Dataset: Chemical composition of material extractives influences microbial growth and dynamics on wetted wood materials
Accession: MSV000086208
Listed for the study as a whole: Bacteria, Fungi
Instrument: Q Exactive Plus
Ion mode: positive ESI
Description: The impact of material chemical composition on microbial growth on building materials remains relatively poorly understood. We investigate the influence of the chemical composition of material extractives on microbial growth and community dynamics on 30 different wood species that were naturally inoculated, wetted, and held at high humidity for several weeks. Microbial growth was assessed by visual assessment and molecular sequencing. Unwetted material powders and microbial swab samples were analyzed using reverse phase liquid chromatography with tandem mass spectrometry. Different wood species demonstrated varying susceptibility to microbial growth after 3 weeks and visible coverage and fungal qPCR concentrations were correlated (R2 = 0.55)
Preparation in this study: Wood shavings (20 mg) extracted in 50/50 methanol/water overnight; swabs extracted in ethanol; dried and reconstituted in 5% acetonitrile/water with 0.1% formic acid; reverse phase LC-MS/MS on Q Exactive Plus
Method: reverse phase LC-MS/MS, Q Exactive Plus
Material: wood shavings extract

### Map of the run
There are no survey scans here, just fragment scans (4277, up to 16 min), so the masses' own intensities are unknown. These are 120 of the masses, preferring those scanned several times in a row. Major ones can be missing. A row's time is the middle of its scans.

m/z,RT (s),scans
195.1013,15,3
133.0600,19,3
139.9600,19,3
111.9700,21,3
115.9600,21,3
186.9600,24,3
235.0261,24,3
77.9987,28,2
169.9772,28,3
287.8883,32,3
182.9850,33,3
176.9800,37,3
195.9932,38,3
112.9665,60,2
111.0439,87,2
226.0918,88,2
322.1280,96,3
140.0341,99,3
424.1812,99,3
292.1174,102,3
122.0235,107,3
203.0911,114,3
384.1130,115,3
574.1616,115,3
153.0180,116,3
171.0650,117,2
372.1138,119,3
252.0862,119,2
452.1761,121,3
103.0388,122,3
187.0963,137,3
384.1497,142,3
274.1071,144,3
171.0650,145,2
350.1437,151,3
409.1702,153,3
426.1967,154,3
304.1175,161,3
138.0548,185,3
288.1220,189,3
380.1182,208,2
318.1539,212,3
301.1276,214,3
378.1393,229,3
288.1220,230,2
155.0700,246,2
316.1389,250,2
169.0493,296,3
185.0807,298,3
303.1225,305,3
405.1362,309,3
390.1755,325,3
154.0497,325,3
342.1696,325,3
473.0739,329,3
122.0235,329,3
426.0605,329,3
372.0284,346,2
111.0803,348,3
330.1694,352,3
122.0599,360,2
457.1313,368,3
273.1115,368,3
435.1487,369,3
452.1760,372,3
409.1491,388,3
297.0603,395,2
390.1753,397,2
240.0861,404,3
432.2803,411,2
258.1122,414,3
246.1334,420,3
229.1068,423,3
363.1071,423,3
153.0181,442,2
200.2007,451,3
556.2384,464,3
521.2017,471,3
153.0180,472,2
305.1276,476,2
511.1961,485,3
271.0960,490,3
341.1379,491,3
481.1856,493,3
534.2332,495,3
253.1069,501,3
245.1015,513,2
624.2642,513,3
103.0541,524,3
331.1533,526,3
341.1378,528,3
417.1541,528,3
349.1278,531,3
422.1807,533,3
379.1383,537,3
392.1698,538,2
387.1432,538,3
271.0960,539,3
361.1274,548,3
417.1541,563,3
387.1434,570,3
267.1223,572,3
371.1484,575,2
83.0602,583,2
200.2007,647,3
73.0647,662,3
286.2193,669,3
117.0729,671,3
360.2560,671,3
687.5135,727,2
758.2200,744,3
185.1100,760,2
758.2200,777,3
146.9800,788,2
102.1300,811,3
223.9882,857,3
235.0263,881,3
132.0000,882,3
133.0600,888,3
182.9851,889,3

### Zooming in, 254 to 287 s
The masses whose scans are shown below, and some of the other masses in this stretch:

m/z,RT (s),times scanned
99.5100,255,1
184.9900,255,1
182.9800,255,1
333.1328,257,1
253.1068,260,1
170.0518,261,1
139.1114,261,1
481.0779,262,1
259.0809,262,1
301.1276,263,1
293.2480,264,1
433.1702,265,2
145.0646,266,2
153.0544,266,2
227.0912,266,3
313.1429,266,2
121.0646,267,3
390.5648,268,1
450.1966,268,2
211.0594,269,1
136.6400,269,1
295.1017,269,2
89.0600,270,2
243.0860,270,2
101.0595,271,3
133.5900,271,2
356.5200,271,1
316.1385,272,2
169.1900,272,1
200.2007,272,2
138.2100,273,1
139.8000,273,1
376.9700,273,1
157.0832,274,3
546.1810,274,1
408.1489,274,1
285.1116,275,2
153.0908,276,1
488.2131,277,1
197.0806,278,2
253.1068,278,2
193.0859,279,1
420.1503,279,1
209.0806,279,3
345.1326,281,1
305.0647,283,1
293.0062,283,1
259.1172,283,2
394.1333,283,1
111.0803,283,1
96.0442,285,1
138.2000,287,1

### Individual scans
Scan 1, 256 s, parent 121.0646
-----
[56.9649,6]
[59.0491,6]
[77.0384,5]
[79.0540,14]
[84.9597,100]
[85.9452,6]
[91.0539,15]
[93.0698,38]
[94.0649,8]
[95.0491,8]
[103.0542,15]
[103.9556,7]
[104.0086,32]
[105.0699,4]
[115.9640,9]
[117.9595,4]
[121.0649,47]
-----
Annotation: Ion formula C8H9O+; adduct and structure open. This scan alone may not settle the call.

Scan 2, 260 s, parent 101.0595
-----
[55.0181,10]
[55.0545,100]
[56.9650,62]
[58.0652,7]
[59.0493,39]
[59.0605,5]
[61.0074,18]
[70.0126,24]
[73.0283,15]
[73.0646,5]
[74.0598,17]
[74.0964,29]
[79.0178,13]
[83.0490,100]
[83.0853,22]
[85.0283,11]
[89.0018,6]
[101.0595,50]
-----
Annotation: Fragments: 83.0490 C5H7O+, 59.0493 C3H7O+, 55.0545 C4H7+. Ion C5H9O2+, likely [M+H]+ of C5H8O2; structure open.
Candidates for C5H8O2 [M+H]+, with the chance of each: Acetylacetone, CC(=O)CC(C)=O (0.13); 4-Oxopentanal, CC(=O)CCC=O (0.11); Glutaraldehyde, O=CCCCC=O (0.07); 5-valerolactone, O=C1CCCCO1 (0.06); something else (0.63)

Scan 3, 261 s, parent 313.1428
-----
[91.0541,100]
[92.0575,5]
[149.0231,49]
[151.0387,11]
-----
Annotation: Assigned product ions: 151.0387 C8H7O3+, 149.0231 C8H5O3+, 91.0541 C7H7+. Ion formula C19H21O4+; adduct and structure open. Class: Benzene and substituted derivatives.

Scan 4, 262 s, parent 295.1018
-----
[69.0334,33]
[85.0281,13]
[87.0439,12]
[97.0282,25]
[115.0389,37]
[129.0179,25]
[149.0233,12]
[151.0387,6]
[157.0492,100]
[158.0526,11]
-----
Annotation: Fragment formulas: 157.0492 C7H9O4+, 115.0389 C5H7O3+, 69.0334 C4H5O+. Tentative composition C11H19O9+.

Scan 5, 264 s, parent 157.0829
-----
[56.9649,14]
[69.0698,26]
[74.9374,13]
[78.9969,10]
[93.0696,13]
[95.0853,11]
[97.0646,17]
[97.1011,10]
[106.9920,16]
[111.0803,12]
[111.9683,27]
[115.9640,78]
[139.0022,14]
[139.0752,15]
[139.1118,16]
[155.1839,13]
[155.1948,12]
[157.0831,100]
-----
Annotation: Tentative composition C6H14NaO3+. The call may need more than this one scan. Some main peaks are unassigned, so the spectrum may be mixed.

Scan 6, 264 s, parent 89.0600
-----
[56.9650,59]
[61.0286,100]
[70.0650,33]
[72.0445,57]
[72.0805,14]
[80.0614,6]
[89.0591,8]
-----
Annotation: Neutral losses: C2H4 to 61.0286. Low-mass fragments fit 61.0286 C2H5O2+.

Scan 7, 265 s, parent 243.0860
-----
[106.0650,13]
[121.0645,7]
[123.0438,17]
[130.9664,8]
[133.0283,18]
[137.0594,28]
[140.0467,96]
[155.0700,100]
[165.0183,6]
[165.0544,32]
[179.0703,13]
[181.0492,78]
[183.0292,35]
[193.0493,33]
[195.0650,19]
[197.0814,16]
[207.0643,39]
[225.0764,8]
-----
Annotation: Peaks explained: 207.0643 C11H11O4+, 181.0492 C9H9O4+, 155.0700 C8H11O3+. Ion C11H15O6+, likely [M+H]+ of C11H14O6; structure open. Class: Organooxygen compounds.
Candidates for C11H14O6 [M+H]+, with the chance of each: 2,3-dihydroxy-1-(4-hydroxy-3,5-dimethoxyphenyl)propan-1-one, COc1cc(C(=O)C(O)CO)cc(OC)c1O (0.48); methyl 2-hydroxy-2-(4-hydroxy-3,5-dimethoxyphenyl)acetate, COC(=O)C(O)c1cc(OC)c(O)c(OC)c1 (0.04); something else (0.48)

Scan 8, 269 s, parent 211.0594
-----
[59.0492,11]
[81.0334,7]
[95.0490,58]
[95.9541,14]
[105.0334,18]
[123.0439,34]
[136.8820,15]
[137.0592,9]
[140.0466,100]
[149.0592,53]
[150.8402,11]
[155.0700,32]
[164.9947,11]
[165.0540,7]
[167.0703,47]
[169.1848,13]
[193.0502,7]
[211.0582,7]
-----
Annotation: Assigned ions: 167.0703 C9H11O3+, 155.0700 C8H11O3+, 149.0592 C9H9O2+, 123.0439 C7H7O2+, 105.0334 C7H5O+, 95.0490 C6H7O+. Ion C10H11O5+, likely [M+H]+ of C10H10O5; structure open.
Candidates for C10H10O5 [M+H]+, with the chance of each: COc1cc(C=O)cc(OC)c1OC=O (in silico) (0.11); 2-(4-hydroxy-3,5-dimethoxyphenyl)-2-oxoacetaldehyde, COc1cc(C(=O)C=O)cc(OC)c1O (0.06); something else (0.83)

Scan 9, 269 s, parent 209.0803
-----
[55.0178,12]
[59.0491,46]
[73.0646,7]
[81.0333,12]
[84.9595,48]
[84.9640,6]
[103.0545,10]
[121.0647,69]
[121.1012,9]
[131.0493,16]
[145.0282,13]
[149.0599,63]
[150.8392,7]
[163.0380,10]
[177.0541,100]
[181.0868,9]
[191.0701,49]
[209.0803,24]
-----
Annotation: Fragment formulas: 191.0701 C11H11O3+, 177.0541 C10H9O3+, 149.0599 C9H9O2+, 121.0647 C8H9O+. Ion formula C11H13O4+; adduct and structure open. Class: Phenols.

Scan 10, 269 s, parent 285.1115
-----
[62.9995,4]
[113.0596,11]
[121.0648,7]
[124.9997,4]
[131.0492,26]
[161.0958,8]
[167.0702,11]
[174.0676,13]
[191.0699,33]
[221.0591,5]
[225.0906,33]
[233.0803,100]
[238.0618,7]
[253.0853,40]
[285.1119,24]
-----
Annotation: Ion formula C17H17O4+; adduct and structure open.

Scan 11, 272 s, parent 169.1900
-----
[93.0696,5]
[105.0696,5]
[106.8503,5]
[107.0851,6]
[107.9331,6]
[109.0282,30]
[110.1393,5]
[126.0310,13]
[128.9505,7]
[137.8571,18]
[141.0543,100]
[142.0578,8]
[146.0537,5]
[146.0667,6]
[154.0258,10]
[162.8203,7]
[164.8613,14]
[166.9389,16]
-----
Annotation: Unknown.

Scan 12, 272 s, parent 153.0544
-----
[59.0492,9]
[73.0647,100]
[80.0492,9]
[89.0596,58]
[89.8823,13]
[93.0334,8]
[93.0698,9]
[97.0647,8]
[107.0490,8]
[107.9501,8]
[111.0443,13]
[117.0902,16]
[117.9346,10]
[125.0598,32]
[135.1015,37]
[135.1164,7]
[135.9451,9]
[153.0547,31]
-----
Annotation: Assigned product ions: 125.0598 C7H9O2+, 111.0443 C6H7O2+, 93.0334 C6H5O+. Ion formula C8H9O3+; adduct and structure open.

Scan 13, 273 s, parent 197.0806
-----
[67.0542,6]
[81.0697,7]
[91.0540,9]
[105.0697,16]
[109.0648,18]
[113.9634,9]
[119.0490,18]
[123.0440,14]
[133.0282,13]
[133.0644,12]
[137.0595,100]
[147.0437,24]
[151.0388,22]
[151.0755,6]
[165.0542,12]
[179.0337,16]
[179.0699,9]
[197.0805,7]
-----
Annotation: Assigned ions: 151.0388 C8H7O3+, 147.0437 C9H7O2+, 137.0595 C8H9O2+, 109.0648 C7H9O+. Ion formula C10H13O4+; adduct and structure open.

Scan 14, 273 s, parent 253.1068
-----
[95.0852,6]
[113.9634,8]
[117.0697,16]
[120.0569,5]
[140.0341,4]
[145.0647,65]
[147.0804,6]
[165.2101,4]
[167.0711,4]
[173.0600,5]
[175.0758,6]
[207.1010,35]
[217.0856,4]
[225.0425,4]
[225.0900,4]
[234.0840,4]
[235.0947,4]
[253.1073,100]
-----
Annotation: Assigned ions: 207.1010 C12H15O3+, 175.0758 C11H11O2+, 145.0647 C10H9O+, 117.0697 C9H9+. Ion formula C13H17O5+; adduct and structure open.

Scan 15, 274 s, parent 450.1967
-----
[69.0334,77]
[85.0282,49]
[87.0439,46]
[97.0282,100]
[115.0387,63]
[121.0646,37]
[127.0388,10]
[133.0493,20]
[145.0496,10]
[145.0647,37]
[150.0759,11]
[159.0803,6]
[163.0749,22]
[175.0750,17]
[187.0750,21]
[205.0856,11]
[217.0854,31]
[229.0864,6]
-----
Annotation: Fragment formulas: 145.0647 C10H9O+, 115.0387 C5H7O3+, 97.0282 C5H5O2+, 87.0439 C4H7O2+, 85.0282 C4H5O2+, 69.0334 C4H5O+. [M+NH4]+ of C19H28O11: osmanthuside H, OCC1(O)COC(OCC2OC(OCCc3ccc(O)cc3)C(O)C(O)C2O)C1O, or an isomer much like it. Class: Phenols.

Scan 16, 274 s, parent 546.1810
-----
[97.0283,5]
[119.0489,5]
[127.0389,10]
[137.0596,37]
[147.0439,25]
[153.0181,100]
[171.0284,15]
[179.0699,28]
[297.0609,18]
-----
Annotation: Fragments: 297.0609 C13H13O8+, 179.0699 C10H11O3+, 171.0284 C7H7O5+, 153.0181 C7H5O4+, 147.0439 C9H7O2+, 137.0596 C8H9O2+. Ion C23H32NO14+, likely [M+NH4]+ of C23H28O14; structure open.
Candidates for C23H28O14 [M+NH4]+, with the chance of each: Debenzoylgalloylpaeoniflorin, CC12CC3(O)OC(O1)C1(CO)C3CC21OC1OC(COC(=O)c2cc(O)c(O)c(O)c2)C(O)C(O)C1O (0.19); COc1cc(C(O)C(CO)OC2OC(COC(=O)c3cc(O)c(O)c(O)c3)C(O)C(O)C2O)ccc1O (0.13); COc1ccc(C(O)C(O)CO)cc1OC1OC(COC(=O)c2cc(O)c(O)c(O)c2)C(O)C(O)C1O (0.06); CC12CC(O)C3CC1(OC1OC(COC(=O)c4cc(O)c(O)c(O)c4)C(O)C(O)C1O)C3(CO)C(=O)O2 (0.05); COc1cc(C(O)C(O)CO)ccc1OC1OC(COC(=O)c2cc(O)c(O)c(O)c2)C(O)C(O)C1O (in silico) (0.04); something else (0.53)

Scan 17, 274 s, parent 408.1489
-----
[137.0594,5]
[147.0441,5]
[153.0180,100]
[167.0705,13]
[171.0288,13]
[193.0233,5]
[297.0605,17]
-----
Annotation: Fragments: 297.0605 C13H13O8+, 153.0180 C7H5O4+. Ion C16H26NO11+, likely [M+NH4]+ of C16H22O11; structure open. Class: Benzene and substituted derivatives.
Candidates for C16H22O11 [M+NH4]+, with the chance of each: CC(O)COC1OC(COC(=O)c2cc(O)c(O)c(O)c2)C(O)C(O)C1O (0.49); CC(CO)OC1OC(COC(=O)c2cc(O)c(O)c(O)c2)C(O)C(O)C1O (in silico) (0.07); something else (0.44)

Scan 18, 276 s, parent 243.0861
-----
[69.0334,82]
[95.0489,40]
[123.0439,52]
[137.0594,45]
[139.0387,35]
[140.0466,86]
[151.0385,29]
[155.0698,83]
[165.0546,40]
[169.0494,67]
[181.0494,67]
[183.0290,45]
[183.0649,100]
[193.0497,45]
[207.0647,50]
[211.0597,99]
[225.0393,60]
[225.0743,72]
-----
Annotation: Fragment formulas: 211.0597 C10H11O5+, 183.0649 C9H11O4+, 155.0698 C8H11O3+, 69.0334 C4H5O+. Ion C11H15O6+, likely [M+H]+ of C11H14O6; structure open.

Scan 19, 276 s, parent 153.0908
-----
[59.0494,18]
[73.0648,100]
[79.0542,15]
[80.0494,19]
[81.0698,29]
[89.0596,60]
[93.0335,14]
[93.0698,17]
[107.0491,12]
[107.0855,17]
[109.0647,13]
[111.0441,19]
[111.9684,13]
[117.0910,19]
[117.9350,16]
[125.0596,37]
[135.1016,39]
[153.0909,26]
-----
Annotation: Assigned ions: 125.0596 C7H9O2+, 111.0441 C6H7O2+, 93.0698 C7H9+, 81.0698 C6H9+, 73.0648 C4H9O+, 59.0494 C3H7O+. Ion C9H13O2+, likely [M+H]+ of C9H12O2; structure open.

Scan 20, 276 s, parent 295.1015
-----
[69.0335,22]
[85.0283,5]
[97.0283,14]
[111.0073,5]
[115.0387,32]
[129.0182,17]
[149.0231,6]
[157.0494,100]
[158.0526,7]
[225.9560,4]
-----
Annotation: Fragment formulas: 157.0494 C7H9O4+, 115.0387 C5H7O3+. Tentative composition C11H19O9+.

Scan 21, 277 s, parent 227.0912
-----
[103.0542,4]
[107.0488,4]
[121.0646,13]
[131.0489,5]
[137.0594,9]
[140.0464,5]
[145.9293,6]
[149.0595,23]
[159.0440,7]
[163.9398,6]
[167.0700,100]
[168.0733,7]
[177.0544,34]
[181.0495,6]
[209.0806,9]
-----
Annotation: Assigned product ions: 177.0544 C10H9O3+, 167.0700 C9H11O3+. Ion C11H15O5+, likely [M+H]+ of C11H14O5; structure open.

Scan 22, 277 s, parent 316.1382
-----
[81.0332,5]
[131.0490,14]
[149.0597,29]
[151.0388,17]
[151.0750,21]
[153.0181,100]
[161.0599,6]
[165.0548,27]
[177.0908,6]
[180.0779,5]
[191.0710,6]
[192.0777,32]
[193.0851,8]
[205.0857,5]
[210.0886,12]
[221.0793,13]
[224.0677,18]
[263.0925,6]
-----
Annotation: Fragments: 153.0181 C7H5O4+, 149.0597 C9H9O2+. Ion C14H22NO7+, likely [M+NH4]+ of C14H18O7; structure open.

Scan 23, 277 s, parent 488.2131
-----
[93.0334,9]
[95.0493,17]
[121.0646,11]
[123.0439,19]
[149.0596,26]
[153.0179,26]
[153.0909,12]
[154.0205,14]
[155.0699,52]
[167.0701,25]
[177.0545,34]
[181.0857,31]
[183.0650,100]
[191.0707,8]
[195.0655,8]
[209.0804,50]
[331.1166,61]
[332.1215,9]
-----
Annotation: Fragments: 209.0804 C11H13O4+, 183.0650 C9H11O4+, 155.0699 C8H11O3+. Ion C22H34NO11+, likely [M+NH4]+ of C22H30O11; structure open.
Candidates for C22H30O11 [M+NH4]+, with the chance of each: COc1cc(C(O)C(CO)Oc2c(OC)cc(C(O)C(O)CO)cc2OC)cc(OC)c1O (in silico) (0.16); something else (0.84)

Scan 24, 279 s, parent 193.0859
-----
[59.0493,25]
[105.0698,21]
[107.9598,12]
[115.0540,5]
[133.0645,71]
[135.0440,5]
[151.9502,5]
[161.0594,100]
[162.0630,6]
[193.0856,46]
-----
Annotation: Fragments: 161.0594 C10H9O2+, 133.0645 C9H9O+, 59.0493 C3H7O+. Ion formula C11H13O3+; adduct and structure open.

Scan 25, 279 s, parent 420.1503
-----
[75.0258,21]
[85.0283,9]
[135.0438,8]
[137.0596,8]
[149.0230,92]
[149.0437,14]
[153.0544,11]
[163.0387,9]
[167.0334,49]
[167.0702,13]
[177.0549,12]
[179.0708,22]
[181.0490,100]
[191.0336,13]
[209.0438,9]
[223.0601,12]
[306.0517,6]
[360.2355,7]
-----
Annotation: Tentative formulas, best first: C17H26NO11+, score 0.74; C18H30NO6S2+, score 0.08. If right, neutral C17H22O11, [M+NH4]+. Under C17H26NO11+: assigned product ions: 181.0490 C9H9O4+, 167.0334 C8H7O4+, 149.0230 C8H5O3+.

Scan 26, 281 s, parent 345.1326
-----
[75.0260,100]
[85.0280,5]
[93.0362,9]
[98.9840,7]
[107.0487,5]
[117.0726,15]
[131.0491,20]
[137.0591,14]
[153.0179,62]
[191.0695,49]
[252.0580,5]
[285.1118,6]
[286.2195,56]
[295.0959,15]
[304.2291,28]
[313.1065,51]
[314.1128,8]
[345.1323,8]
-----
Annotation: Tentative composition C19H21O6+. This scan alone may not settle the call.

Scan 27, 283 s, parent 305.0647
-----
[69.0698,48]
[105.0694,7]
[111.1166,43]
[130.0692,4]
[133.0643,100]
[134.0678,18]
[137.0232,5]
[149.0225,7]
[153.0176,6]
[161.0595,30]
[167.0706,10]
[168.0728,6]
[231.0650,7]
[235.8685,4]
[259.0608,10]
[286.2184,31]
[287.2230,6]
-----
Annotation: Low-mass fragments fit 167.0706 C9H11O3+, 105.0694 C8H9+, 69.0698 C5H9+.

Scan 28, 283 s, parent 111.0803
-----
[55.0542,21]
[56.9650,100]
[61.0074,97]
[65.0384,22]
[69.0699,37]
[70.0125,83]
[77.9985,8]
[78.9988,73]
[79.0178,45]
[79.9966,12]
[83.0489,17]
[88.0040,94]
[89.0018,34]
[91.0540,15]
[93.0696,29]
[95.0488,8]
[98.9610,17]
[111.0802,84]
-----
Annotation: Ion C7H11O+, likely [M+H]+ of C7H10O; structure open. Some main peaks are unassigned, so the spectrum may be mixed.

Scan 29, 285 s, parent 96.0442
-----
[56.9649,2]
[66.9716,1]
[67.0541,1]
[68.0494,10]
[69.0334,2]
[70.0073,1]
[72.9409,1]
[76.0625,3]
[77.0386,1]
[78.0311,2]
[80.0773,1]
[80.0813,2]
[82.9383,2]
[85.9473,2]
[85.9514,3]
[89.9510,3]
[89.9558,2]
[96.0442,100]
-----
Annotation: Fragments: 69.0334 C4H5O+, 68.0494 C4H6N+. Ion C5H6NO+, likely [M+H]+ of C5H5NO; structure open.

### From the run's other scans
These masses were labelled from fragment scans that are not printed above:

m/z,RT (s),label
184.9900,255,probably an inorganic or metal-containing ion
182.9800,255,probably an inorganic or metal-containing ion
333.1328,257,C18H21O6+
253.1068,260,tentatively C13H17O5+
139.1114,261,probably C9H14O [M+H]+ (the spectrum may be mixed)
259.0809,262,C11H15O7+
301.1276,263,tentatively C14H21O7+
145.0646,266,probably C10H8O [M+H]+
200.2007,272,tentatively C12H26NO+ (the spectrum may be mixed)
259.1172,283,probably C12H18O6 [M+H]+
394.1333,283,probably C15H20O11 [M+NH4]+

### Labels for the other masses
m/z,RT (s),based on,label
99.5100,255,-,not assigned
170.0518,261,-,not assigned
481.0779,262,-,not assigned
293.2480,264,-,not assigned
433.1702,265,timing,probably [M+H]+ of the molecule that gives 450.1966 (osmanthuside H or an isomer)
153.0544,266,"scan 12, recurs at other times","probably C8H9O3+ (perhaps background, or a peak's tail)"
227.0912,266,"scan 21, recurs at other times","probably C11H14O5 [M+H]+ (perhaps background, or a peak's tail)"
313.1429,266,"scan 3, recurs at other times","C19H21O4+ (perhaps background, or a peak's tail)"
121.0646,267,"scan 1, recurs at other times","probably C8H9O+ (perhaps background, or a peak's tail)"
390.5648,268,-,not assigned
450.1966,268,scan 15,"osmanthuside H or an isomer, C19H28O11 [M+NH4]+"
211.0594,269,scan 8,probably C10H10O5 [M+H]+
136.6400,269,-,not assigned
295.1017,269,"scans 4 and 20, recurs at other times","tentatively C11H19O9+ (perhaps background, or a peak's tail)"
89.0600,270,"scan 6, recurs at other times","not assigned (perhaps background, or a peak's tail)"
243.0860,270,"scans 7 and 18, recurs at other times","probably C11H14O6 [M+H]+ (perhaps background, or a peak's tail)"
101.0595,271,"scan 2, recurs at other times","probably C5H8O2 [M+H]+ (perhaps background, or a peak's tail)"
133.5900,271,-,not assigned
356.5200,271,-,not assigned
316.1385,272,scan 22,probably C14H18O7 [M+NH4]+
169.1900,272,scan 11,not assigned
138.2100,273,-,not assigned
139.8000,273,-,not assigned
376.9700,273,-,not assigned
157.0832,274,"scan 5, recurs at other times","tentatively C6H14NaO3+ (the spectrum may be mixed) (perhaps background, or a peak's tail)"
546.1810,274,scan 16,probably C23H28O14 [M+NH4]+
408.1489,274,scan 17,probably C16H22O11 [M+NH4]+
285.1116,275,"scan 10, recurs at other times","C17H17O4+ (perhaps background, or a peak's tail)"
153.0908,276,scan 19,probably C9H12O2 [M+H]+
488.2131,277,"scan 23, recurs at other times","probably C22H30O11 [M+NH4]+ (perhaps background, or a peak's tail)"
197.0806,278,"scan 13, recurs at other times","C10H13O4+ (perhaps background, or a peak's tail)"
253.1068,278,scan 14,C13H17O5+
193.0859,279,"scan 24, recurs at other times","C11H13O3+ (perhaps background, or a peak's tail)"
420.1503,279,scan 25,not assigned
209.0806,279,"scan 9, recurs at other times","C11H13O4+ (perhaps background, or a peak's tail)"
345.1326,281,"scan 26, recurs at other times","tentatively C19H21O6+ (perhaps background, or a peak's tail)"
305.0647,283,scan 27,not assigned
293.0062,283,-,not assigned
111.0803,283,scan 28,probably C7H10O [M+H]+ (the spectrum may be mixed)
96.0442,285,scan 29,probably C5H5NO [M+H]+
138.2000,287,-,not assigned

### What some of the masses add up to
- At 268 s, 2 masses probably come from one molecule, osmanthuside H or an isomer (C19H28O11): 450.1966 [M+NH4]+ and 433.1702 [M+H]+.